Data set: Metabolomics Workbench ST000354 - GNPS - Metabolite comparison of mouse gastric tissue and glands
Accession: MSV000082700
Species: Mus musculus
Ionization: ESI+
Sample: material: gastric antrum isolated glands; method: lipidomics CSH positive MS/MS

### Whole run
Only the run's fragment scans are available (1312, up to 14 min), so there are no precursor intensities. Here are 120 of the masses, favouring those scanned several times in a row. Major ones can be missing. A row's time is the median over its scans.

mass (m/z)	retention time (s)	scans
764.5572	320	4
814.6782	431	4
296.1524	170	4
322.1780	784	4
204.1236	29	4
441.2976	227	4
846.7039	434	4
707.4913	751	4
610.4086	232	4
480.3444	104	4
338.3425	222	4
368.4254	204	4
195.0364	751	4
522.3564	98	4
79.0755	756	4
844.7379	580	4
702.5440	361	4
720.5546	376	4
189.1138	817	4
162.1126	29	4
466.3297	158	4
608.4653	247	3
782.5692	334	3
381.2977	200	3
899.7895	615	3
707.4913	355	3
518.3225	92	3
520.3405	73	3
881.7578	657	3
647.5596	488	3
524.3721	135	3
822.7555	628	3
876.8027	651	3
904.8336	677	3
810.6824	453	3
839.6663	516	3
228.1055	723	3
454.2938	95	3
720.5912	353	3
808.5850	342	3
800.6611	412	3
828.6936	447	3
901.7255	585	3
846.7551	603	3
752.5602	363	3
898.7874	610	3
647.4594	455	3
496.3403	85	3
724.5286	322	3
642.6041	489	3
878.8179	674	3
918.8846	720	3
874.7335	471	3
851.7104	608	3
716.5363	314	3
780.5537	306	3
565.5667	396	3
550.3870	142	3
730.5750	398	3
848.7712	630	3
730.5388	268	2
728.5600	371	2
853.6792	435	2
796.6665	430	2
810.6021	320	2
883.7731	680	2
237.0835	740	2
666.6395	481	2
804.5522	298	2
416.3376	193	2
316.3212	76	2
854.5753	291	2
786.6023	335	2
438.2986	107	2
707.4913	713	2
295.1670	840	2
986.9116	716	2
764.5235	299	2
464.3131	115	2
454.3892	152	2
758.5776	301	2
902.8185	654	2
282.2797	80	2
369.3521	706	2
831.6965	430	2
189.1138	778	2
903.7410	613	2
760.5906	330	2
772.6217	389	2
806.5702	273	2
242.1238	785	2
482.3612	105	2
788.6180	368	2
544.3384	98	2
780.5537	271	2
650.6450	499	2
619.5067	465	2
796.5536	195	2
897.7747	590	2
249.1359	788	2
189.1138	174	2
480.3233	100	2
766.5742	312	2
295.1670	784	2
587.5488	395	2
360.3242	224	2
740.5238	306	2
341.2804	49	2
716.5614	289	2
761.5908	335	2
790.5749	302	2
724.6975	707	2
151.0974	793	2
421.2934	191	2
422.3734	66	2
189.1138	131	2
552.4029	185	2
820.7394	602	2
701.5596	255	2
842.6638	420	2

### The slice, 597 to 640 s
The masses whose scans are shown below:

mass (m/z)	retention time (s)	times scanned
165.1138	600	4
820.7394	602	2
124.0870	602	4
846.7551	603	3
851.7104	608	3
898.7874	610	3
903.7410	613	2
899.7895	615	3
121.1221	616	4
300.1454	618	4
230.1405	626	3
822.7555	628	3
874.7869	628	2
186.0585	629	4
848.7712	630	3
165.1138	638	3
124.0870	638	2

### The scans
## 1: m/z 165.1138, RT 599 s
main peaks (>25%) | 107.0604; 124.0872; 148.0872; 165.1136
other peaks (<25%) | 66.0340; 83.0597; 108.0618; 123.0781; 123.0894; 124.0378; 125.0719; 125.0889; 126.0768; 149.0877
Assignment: The ion is C8H13N4+.
Peak formulas, by exact mass: 66.0340 C4H4N+; 83.0597 C4H7N2+; 107.0604 C6H7N2+; 124.0872 C6H10N3+; 148.0872 C8H10N3+; 165.1136 C8H13N4+ (precursor)

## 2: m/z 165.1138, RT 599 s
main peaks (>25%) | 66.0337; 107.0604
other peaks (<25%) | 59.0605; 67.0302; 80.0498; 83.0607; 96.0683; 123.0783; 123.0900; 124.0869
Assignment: C8H13N4+; most likely C8H12N4 as [M+H]+. No structure assigned.
Ranked candidates for C8H12N4 [M+H]+: N-[(E)-ethylideneamino]-4,6-dimethylpyrimidin-2-amine, CC=NNc1nc(C)cc(C)n1 0.06; N-[(Z)-ethylideneamino]-2,6-dimethylpyrimidin-4-amine, CC=NNc1cc(C)nc(C)n1 0.04; N'-(4,6-dimethylpyrimidin-2-yl)ethanimidamide, CC(N)=Nc1nc(C)cc(C)n1 0.03; none of these 0.87
Peak formulas, by exact mass: 59.0605 C2H7N2+; 66.0337 C4H4N+; 80.0498 C5H6N+; 83.0607 C4H7N2+; 107.0604 C6H7N2+; 123.0783 C6H9N3+•; 124.0869 C6H10N3+

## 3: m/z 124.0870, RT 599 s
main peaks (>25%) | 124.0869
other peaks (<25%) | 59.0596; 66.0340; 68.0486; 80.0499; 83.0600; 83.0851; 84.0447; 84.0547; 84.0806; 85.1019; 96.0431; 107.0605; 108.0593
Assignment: The ion is C6H10N3+. A better scan would help confirm this.
Peak formulas, by exact mass: 59.0596 C2H7N2+; 66.0340 C4H4N+; 68.0486 C4H6N+; 80.0499 C5H6N+; 83.0600 C4H7N2+; 84.0547 C3H6N3+; 84.0806 C5H10N+; 107.0605 C6H7N2+; 124.0869 C6H10N3+ (precursor)

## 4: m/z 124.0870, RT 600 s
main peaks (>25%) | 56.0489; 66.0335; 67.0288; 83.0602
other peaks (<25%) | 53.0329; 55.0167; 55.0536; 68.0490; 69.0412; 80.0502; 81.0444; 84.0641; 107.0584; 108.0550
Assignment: The ion is C6H10N3+. Likely class: Diazines.
Peak formulas, by exact mass: 55.0536 C4H7+; 56.0489 C3H6N+; 66.0335 C4H4N+; 67.0288 C3H3N2+; 68.0490 C4H6N+; 80.0502 C5H6N+; 81.0444 C4H5N2+; 83.0602 C4H7N2+; 108.0550 C5H6N3+

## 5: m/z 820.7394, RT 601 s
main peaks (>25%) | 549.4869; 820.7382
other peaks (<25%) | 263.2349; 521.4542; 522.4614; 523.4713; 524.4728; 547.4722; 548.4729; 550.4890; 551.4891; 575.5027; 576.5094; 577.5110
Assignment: Level 3: TG 48:2 | C51H94O6 | [M+NH4]+. Sum composition; the individual chains are not resolved.
Peak formulas, by exact mass: 521.4542 C33H61O4+; 523.4713 C33H63O4+; 547.4722 C35H63O4+; 549.4869 C35H65O4+; 575.5027 C37H67O4+; 576.5094 C37H68O4+•; 820.7382 C51H98NO6+ (precursor)

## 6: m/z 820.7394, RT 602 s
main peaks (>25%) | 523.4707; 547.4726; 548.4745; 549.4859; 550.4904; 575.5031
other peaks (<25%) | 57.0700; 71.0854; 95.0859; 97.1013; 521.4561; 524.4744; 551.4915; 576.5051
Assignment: Lipid: TG 48:2 (C51H94O6, [M+NH4]+). Sum composition; the individual chains are not resolved.
Peak formulas, by exact mass: 57.0700 C4H9+; 71.0854 C5H11+; 95.0859 C7H11+; 97.1013 C7H13+; 521.4561 C33H61O4+; 523.4707 C33H63O4+; 547.4726 C35H63O4+; 549.4859 C35H65O4+; 575.5031 C37H67O4+

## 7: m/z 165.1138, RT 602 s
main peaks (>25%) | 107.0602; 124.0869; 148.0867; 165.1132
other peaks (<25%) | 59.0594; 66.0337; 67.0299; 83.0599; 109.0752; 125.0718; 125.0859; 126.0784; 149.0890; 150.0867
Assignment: The ion is C8H13N4+.
Peak formulas, by exact mass: 59.0594 C2H7N2+; 66.0337 C4H4N+; 67.0299 C3H3N2+; 83.0599 C4H7N2+; 107.0602 C6H7N2+; 109.0752 C6H9N2+; 124.0869 C6H10N3+; 148.0867 C8H10N3+; 165.1132 C8H13N4+ (precursor)

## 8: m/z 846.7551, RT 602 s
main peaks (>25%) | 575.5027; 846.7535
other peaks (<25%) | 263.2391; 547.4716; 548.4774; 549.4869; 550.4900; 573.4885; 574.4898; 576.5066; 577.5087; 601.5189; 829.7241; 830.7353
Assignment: Lipid: TG 50:3 (C53H96O6, [M+NH4]+).
Peak formulas, by exact mass: 547.4716 C35H63O4+; 548.4774 C35H64O4+•; 549.4869 C35H65O4+; 573.4885 C37H65O4+; 575.5027 C37H67O4+; 601.5189 C39H69O4+; 829.7241 C53H97O6+; 846.7535 C53H100NO6+ (precursor)

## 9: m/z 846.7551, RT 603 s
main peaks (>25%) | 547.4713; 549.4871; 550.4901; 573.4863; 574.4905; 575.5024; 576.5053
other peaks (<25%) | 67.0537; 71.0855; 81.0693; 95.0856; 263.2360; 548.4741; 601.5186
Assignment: [M+NH4]+ of TG 50:3, C53H96O6 (rule-based lipid annotation).
Peak formulas, by exact mass: 67.0537 C5H7+; 71.0855 C5H11+; 81.0693 C6H9+; 95.0856 C7H11+; 263.2360 C18H31O+; 547.4713 C35H63O4+; 549.4871 C35H65O4+; 573.4863 C37H65O4+; 575.5024 C37H67O4+; 601.5186 C39H69O4+

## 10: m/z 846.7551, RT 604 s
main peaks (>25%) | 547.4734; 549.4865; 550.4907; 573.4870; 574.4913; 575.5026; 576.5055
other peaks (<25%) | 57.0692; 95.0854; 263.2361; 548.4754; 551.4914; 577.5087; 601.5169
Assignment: triacylglycerol; TG 50:3; C53H96O6; [M+NH4]+.
Peak formulas, by exact mass: 57.0692 C4H9+; 95.0854 C7H11+; 263.2361 C18H31O+; 547.4734 C35H63O4+; 549.4865 C35H65O4+; 573.4870 C37H65O4+; 575.5026 C37H67O4+; 601.5169 C39H69O4+

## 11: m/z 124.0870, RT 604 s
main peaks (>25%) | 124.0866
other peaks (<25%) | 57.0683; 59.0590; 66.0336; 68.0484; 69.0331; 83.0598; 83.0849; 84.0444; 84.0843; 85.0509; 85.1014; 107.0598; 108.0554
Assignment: The ion is C6H10N3+.
Peak formulas, by exact mass: 66.0336 C4H4N+; 83.0598 C4H7N2+; 107.0598 C6H7N2+; 108.0554 C5H6N3+; 124.0866 C6H10N3+ (precursor)

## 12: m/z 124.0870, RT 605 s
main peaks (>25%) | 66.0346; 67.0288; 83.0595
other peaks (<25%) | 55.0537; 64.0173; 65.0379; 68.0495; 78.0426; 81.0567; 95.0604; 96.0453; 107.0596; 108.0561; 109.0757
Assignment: The ion is C6H10N3+. Likely class: Diazines.
Peak formulas, by exact mass: 55.0537 C4H7+; 64.0173 C4H2N+; 65.0379 C5H5+; 66.0346 C4H4N+; 67.0288 C3H3N2+; 68.0495 C4H6N+; 83.0595 C4H7N2+; 95.0604 C5H7N2+; 107.0596 C6H7N2+; 108.0561 C5H6N3+

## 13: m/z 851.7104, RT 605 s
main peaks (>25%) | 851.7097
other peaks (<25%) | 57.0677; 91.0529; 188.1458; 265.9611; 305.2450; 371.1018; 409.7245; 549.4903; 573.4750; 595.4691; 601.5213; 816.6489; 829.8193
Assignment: Elutes with scan 8, and together they fit one molecule, C53H96O6, as [M+NH4]+ there and [M+Na]+ here. The ion is then C53H96NaO6+.

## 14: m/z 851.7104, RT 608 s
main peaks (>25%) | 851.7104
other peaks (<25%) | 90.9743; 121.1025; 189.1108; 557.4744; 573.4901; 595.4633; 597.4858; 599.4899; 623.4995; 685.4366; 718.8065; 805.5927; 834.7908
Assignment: Elutes with scan 8, and the two masses fit one molecule, C53H96O6, as [M+NH4]+ there and [M+Na]+ here. So this ion is probably C53H96NaO6+.

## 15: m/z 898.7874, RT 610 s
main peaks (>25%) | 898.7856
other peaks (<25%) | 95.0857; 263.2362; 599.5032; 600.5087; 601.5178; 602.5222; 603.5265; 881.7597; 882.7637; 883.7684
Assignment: Level 3: TG 54:5 | C57H100O6 | [M+NH4]+.
Peak formulas, by exact mass: 95.0857 C7H11+; 263.2362 C18H31O+; 599.5032 C39H67O4+; 601.5178 C39H69O4+; 881.7597 C57H101O6+; 882.7637 C57H102O6+•; 898.7856 C57H104NO6+ (precursor)

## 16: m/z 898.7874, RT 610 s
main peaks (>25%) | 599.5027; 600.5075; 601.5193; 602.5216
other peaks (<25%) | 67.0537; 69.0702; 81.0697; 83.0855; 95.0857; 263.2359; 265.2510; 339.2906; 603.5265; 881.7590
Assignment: triacylglycerol; TG 54:5; C57H100O6; [M+NH4]+. Sum composition; the individual chains are not resolved.
Peak formulas, by exact mass: 67.0537 C5H7+; 69.0702 C5H9+; 81.0697 C6H9+; 83.0855 C6H11+; 95.0857 C7H11+; 263.2359 C18H31O+; 599.5027 C39H67O4+; 601.5193 C39H69O4+; 881.7590 C57H101O6+

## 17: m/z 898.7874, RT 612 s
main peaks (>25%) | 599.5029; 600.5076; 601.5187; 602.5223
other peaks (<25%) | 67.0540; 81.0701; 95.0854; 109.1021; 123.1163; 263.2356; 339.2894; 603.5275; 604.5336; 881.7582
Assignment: Level 3: TG 54:5 | C57H100O6 | [M+NH4]+.
Peak formulas, by exact mass: 67.0540 C5H7+; 81.0701 C6H9+; 95.0854 C7H11+; 123.1163 C9H15+; 339.2894 C21H39O3+; 599.5029 C39H67O4+; 601.5187 C39H69O4+; 881.7582 C57H101O6+

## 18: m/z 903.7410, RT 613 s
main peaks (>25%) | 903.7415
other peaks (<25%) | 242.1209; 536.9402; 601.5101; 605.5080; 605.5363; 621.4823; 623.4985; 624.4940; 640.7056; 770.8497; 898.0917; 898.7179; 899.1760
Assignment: Appears at about the same time as scan 15, and the two masses fit one molecule, C57H100O6, as [M+NH4]+ there and [M+Na]+ here. So this ion is probably C57H100NaO6+.

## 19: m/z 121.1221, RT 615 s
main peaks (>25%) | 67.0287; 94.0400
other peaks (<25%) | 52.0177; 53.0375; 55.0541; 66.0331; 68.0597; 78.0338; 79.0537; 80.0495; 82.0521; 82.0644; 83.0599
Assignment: Unassigned.

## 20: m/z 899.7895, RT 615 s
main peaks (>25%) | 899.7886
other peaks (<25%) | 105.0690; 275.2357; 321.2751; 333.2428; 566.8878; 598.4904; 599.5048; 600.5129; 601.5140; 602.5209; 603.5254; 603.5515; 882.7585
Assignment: The ion is C57H104NO6+. The selected precursor is its M+1 isotope peak.

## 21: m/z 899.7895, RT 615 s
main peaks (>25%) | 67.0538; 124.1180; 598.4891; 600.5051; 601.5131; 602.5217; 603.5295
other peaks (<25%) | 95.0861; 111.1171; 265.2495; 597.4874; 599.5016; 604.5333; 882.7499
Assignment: The ion is C57H104NO6+. The selected precursor is its M+1 isotope peak.

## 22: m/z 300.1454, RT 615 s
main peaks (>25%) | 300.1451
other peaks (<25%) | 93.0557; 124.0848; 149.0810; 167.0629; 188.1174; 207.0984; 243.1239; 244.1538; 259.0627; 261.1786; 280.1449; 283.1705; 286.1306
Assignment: Fragments with one fitting formula: 149.0810 C6H13O4+.

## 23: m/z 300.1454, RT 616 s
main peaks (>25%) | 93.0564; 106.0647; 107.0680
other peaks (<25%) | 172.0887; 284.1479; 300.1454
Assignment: Fragments with one fitting formula: 106.0647 C7H8N+. Candidate ion formulas, none certain: C14H22NO6+, score 0.53.

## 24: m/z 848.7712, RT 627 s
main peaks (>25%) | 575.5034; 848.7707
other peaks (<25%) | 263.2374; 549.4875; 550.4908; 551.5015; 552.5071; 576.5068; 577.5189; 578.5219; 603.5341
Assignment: Level 3: TG 50:2 | C53H98O6 | [M+NH4]+.
Peak formulas, by exact mass: 263.2374 C18H31O+; 549.4875 C35H65O4+; 551.5015 C35H67O4+; 575.5034 C37H67O4+; 577.5189 C37H69O4+; 603.5341 C39H71O4+; 848.7707 C53H102NO6+ (precursor)

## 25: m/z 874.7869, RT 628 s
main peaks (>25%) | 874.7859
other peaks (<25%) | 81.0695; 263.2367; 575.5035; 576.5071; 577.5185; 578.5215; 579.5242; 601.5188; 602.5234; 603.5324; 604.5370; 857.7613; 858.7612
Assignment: Level 3: TG 52:3 | C55H100O6 | [M+NH4]+.
Peak formulas, by exact mass: 81.0695 C6H9+; 263.2367 C18H31O+; 575.5035 C37H67O4+; 577.5185 C37H69O4+; 601.5188 C39H69O4+; 603.5324 C39H71O4+; 857.7613 C55H101O6+; 874.7859 C55H104NO6+ (precursor)

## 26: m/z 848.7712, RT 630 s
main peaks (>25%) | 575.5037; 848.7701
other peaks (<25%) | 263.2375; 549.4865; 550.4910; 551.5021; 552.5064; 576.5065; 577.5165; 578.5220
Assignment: [M+NH4]+ of TG 50:2, C53H98O6 (rule-based lipid annotation).
Peak formulas, by exact mass: 263.2375 C18H31O+; 549.4865 C35H65O4+; 551.5021 C35H67O4+; 575.5037 C37H67O4+; 577.5165 C37H69O4+; 848.7701 C53H102NO6+ (precursor)

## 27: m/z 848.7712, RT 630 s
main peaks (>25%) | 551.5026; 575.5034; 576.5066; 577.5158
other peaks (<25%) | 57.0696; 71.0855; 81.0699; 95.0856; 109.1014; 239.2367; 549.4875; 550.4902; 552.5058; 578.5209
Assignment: [M+NH4]+ of TG 50:2, C53H98O6 (rule-based lipid annotation).
Peak formulas, by exact mass: 57.0696 C4H9+; 71.0855 C5H11+; 81.0699 C6H9+; 95.0856 C7H11+; 109.1014 C8H13+; 239.2367 C16H31O+; 549.4875 C35H65O4+; 551.5026 C35H67O4+; 575.5034 C37H67O4+

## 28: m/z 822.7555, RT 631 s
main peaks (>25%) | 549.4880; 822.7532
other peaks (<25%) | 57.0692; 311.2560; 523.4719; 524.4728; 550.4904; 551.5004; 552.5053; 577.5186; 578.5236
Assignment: [M+NH4]+ of TG 48:1, C51H96O6 (rule-based lipid annotation).
Peak formulas, by exact mass: 57.0692 C4H9+; 523.4719 C33H63O4+; 549.4880 C35H65O4+; 577.5186 C37H69O4+; 822.7532 C51H100NO6+ (precursor)

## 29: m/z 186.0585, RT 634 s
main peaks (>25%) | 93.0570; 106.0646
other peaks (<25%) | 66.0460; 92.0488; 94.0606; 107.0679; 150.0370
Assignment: C8H12NO2S+; most likely C8H11NO2S as [M+H]+. No structure assigned. Likely class: Pyridines and derivatives.
Peak formulas, by exact mass: 92.0488 C6H6N+; 93.0570 C6H7N+•; 106.0646 C7H8N+; 150.0370 C8H8NS+

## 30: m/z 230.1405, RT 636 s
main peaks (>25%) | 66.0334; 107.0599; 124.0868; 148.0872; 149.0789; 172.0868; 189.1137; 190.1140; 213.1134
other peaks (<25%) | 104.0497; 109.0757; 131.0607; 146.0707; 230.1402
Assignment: Best ion formula, uncertain: C12H16N5+.
Peak formulas, by exact mass: 66.0334 C4H4N+; 104.0497 C7H6N+; 107.0599 C6H7N2+; 109.0757 C6H9N2+; 124.0868 C6H10N3+; 131.0607 C8H7N2+; 146.0707 C8H8N3+; 148.0872 C8H10N3+; 172.0868 C10H10N3+; 189.1137 C10H13N4+; 213.1134 C12H13N4+; 230.1402 C12H16N5+ (precursor)

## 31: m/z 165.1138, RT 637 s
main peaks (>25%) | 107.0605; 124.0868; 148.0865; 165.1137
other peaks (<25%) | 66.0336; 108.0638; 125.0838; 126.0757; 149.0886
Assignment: The ion is C8H13N4+.
Peak formulas, by exact mass: 66.0336 C4H4N+; 107.0605 C6H7N2+; 124.0868 C6H10N3+; 148.0865 C8H10N3+; 165.1137 C8H13N4+ (precursor)

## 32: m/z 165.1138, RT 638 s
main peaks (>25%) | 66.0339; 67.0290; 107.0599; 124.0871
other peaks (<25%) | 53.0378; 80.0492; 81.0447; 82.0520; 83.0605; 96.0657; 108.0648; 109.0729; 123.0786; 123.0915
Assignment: The ion is C8H13N4+.
Peak formulas, by exact mass: 53.0378 C4H5+; 66.0339 C4H4N+; 67.0290 C3H3N2+; 80.0492 C5H6N+; 81.0447 C4H5N2+; 83.0605 C4H7N2+; 107.0599 C6H7N2+; 123.0786 C6H9N3+•; 123.0915 C7H11N2+; 124.0871 C6H10N3+

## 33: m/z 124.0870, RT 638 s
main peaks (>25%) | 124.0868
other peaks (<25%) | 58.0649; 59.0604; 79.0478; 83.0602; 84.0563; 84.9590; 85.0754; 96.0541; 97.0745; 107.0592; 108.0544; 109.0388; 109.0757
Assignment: The ion is C6H10N3+.
Peak formulas, by exact mass: 58.0649 C3H8N+; 59.0604 C2H7N2+; 83.0602 C4H7N2+; 84.0563 C3H6N3+; 85.0754 C4H9N2+; 124.0868 C6H10N3+ (precursor)

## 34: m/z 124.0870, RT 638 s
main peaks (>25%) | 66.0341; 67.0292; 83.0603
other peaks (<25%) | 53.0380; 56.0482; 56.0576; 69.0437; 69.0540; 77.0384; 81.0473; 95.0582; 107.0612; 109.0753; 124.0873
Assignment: The ion is C6H10N3+. Likely class: Diazines.
Peak formulas, by exact mass: 53.0380 C4H5+; 66.0341 C4H4N+; 67.0292 C3H3N2+; 69.0437 C3H5N2+; 83.0603 C4H7N2+; 107.0612 C6H7N2+; 124.0873 C6H10N3+ (precursor)

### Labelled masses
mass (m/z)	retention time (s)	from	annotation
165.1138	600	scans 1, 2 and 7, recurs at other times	probably C8H12N4 [M+H]+ (perhaps background, or a peak's tail)
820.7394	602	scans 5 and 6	TG 48:2, C51H94O6 [M+NH4]+
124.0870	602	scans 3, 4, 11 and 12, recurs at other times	probably C6H10N3+ (perhaps background, or a peak's tail)
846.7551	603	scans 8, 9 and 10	TG 50:3, C53H96O6 [M+NH4]+
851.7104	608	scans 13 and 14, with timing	probably [M+Na]+ of the molecule that gives 846.7551 (TG 50:3)
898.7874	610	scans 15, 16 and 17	TG 54:5, C57H100O6 [M+NH4]+
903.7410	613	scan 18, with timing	probably [M+Na]+ of the molecule that gives 898.7874 (TG 54:5)
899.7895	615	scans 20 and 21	perhaps an isotope peak of C57H104NO6+
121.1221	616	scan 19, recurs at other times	unknown (perhaps background, or a peak's tail)
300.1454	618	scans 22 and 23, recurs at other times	unknown (perhaps background, or a peak's tail)
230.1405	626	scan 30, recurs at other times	tentatively C12H16N5+ (perhaps background, or a peak's tail)
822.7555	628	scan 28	TG 48:1, C51H96O6 [M+NH4]+
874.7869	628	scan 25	TG 52:3, C55H100O6 [M+NH4]+
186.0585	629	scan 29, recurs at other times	probably C8H11NO2S [M+H]+ (perhaps background, or a peak's tail)
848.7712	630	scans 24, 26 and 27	TG 50:2, C53H98O6 [M+NH4]+
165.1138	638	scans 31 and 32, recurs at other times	C8H13N4+ (perhaps background, or a peak's tail)
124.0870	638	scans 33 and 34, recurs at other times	C6H10N3+ (perhaps background, or a peak's tail)

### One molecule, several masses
- At 603 s, 2 masses probably come from one molecule, TG 50:3 (C53H96O6): 846.7551 [M+NH4]+ and 851.7104 [M+Na]+.
- At 610 s, 2 masses probably come from one molecule, TG 54:5 (C57H100O6): 898.7874 [M+NH4]+ and 903.7410 [M+Na]+.